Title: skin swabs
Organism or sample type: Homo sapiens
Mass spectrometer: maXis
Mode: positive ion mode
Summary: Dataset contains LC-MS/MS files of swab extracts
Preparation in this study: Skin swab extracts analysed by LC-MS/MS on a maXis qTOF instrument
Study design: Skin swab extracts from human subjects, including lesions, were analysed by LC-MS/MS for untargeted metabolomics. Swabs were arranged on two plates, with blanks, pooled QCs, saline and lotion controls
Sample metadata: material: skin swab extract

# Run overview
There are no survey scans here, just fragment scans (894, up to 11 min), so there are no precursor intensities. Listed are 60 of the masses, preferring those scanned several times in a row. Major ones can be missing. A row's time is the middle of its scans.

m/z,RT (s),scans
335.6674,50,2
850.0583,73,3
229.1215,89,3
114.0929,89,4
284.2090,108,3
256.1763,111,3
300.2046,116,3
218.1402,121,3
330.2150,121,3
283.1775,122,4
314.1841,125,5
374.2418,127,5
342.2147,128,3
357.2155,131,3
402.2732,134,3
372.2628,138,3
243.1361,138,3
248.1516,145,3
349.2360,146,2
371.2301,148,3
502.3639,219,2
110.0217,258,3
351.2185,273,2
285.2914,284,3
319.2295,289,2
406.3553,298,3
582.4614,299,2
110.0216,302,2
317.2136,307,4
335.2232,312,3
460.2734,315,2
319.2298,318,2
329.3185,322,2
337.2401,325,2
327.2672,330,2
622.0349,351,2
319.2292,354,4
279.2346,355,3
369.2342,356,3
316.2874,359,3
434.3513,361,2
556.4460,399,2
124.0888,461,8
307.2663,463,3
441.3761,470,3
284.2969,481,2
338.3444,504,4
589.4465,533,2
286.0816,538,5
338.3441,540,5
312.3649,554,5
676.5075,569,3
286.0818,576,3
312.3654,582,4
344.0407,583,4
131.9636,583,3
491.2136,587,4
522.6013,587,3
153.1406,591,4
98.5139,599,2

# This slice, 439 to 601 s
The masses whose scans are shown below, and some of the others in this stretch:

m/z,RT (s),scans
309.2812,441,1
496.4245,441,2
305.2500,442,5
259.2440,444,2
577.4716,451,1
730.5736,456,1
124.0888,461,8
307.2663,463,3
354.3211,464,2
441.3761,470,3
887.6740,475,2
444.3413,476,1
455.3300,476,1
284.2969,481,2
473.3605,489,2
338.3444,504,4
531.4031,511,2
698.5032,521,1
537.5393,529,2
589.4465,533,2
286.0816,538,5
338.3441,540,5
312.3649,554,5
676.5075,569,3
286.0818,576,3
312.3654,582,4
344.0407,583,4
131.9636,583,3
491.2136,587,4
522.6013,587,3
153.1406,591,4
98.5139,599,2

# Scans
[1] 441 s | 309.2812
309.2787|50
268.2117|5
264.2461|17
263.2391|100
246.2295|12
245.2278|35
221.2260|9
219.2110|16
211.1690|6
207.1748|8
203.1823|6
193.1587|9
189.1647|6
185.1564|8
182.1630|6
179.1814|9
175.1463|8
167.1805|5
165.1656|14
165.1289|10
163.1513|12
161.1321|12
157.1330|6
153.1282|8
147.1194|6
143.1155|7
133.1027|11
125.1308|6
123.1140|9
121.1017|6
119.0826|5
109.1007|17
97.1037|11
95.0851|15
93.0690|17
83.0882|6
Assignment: Ion C20H37O2+, likely [M+H]+ of C20H36O2; structure open. Confidence 0.83. Likely class: Fatty Acyls.
Peaks:
- 93.0690 = C7H9+
- 95.0851 = C7H11+
- 109.1007 = C8H13+
- 121.1017 = C9H13+
- 125.1308 = C9H17+
- 133.1027 = C10H13+
- 153.1282 = C10H17O+
- 161.1321 = C12H17+
- 165.1289 = C11H17O+
- 167.1805 = C12H23+
- 193.1587 = C13H21O+
- 207.1748 = C14H23O+
- 211.1690 = C13H23O2+ (C7H14 lost)
- 219.2110 = C16H27+ (C4H10O2 lost)
- 221.2260 = C16H29+ (C4H8O2 lost)
- 245.2278 = C18H29+
- 263.2391 = C18H31O+ (C2H6O lost)
- 309.2787 = precursor

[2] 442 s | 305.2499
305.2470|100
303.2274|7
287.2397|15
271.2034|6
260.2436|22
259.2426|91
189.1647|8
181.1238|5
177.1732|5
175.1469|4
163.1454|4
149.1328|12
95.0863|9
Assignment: Ion C20H33O2+, likely [M+H]+ of C20H32O2; structure open. Confidence 0.90.
Candidates for C20H32O2 [M+H]+, with the chance of each:
- 8-Abietenic acid, CC(C)C1CCC2=C(CCC3C(C)(C(=O)O)CCCC23C)C1: 0.23
- Dihydroisopimaric acid, CCC1(C)CCC2C(=CCC3C(C)(C(=O)O)CCCC23C)C1: 0.07
- something else: 0.70
Peaks:
- 95.0863 = C7H11+
- 149.1328 = C11H17+
- 175.1469 = C13H19+
- 181.1238 = C11H17O2+
- 189.1647 = C14H21+
- 259.2426 = C19H31+ (CH2O2 lost)
- 271.2034 = C19H27O+
- 287.2397 = C20H31O+ (H2O lost)
- 305.2470 = precursor

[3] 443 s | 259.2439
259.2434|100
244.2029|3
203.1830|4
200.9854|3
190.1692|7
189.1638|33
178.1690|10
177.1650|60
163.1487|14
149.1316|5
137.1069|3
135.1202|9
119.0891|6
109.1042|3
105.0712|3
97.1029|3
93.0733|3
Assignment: Ion formula C19H31+; adduct and structure open. Confidence 1.00.
Candidates, with the chance of each:
- 5alpha-Androstan-3beta-ol, CC12CCCC1C1CCC3CC(O)CCC3(C)C1CC2 as [M+H-H2O]+: 0.08
- CCCC=CC=C(C)C=CC1=C(C)CCCC1(C)C as [M+H]+: 0.05
- something else: 0.87
Peaks:
- 97.1029 = C7H13+
- 105.0712 = C8H9+
- 149.1316 = C11H17+
- 163.1487 = C12H19+ (C7H12 lost)
- 177.1650 = C13H21+ (C6H10 lost)
- 189.1638 = C14H21+ (C5H10 lost)
- 259.2434 = precursor

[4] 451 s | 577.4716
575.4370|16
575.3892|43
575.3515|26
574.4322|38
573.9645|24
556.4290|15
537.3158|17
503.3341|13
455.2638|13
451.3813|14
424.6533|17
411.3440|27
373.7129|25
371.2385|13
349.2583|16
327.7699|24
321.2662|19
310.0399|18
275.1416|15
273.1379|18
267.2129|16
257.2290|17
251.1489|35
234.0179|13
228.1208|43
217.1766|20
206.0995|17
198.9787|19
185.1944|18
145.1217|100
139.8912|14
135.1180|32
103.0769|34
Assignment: Fragments with one fitting formula: 135.1180 C10H15+, 103.0769 C5H11O2+.

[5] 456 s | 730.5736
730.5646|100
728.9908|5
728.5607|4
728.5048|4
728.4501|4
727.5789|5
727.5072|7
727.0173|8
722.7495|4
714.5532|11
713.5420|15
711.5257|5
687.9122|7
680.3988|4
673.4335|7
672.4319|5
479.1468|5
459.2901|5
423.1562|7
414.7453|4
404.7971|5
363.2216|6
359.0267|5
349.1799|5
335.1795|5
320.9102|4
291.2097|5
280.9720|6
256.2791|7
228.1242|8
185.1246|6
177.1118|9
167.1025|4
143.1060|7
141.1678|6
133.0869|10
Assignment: Mass differences fit NH3 to 713.5420. Ranked ion formulas (unconfirmed): C41H81NO7P+ 0.12.

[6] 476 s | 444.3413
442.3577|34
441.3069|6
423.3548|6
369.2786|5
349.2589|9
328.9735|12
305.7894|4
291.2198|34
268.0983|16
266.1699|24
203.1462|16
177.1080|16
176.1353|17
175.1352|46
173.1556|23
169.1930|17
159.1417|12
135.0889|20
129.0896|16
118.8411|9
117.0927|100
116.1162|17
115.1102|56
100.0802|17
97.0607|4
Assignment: Fragments with one fitting formula: 169.1930 C12H25+, 117.0927 C6H13O2+.

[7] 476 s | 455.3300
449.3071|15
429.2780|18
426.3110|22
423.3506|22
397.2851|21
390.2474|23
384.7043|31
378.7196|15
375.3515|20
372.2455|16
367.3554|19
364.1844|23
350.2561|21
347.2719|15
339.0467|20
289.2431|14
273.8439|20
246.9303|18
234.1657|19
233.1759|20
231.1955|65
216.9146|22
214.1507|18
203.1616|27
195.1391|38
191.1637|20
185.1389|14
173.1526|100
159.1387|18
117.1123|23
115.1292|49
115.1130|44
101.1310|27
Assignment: Fragments with one fitting formula: 117.1123 C4H13N4+, 101.1310 C7H17+.

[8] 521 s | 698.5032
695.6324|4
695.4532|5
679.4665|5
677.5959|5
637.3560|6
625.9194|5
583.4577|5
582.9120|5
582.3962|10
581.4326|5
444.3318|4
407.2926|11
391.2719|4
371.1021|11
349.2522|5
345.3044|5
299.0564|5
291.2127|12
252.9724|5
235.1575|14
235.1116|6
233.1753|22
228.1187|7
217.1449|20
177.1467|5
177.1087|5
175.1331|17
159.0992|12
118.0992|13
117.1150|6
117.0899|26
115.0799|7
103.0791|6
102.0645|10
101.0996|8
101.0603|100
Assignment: Fragments with one fitting formula: 118.0992 C4H12N3O+, 117.1150 C4H13N4+.

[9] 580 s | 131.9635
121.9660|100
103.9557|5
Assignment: Reads as inorganic or metal-containing ion. A better scan would help confirm this. Confidence 0.73.

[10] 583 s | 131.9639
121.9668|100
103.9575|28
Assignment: Reads as inorganic or metal-containing ion. A better scan would help confirm this. Confidence 0.74.

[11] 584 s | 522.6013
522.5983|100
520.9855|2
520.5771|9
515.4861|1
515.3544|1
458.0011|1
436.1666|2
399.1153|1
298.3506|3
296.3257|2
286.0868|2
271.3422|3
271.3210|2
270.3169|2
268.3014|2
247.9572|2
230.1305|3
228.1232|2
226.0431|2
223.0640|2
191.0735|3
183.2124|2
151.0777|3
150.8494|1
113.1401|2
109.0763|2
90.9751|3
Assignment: Best ion formula, uncertain: C36H76N+. A better scan would help confirm this.

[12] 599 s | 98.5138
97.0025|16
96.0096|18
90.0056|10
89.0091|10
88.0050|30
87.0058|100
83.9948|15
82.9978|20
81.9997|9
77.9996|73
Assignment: Not annotated.

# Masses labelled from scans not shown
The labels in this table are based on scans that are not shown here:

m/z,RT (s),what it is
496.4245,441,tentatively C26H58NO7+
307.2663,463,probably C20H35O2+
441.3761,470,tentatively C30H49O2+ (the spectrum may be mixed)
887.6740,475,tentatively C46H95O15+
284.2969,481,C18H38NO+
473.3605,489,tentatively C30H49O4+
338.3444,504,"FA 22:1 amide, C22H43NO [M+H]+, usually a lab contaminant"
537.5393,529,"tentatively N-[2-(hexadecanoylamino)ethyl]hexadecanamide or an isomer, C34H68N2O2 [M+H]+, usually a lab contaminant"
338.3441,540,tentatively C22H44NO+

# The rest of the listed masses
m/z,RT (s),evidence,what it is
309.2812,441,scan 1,probably C20H36O2 [M+H]+
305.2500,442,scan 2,probably C20H32O2 [M+H]+
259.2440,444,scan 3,C19H31+
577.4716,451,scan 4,no label
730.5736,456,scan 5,no label
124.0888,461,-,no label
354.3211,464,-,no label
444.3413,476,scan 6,no label
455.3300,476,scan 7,no label
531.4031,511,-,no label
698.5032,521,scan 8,no label
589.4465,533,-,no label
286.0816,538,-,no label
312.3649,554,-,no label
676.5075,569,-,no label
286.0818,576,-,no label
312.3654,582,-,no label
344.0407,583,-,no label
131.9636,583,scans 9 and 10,probably an inorganic or metal-containing ion
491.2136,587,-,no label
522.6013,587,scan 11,tentatively C36H76N+
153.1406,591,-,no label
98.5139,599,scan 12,no label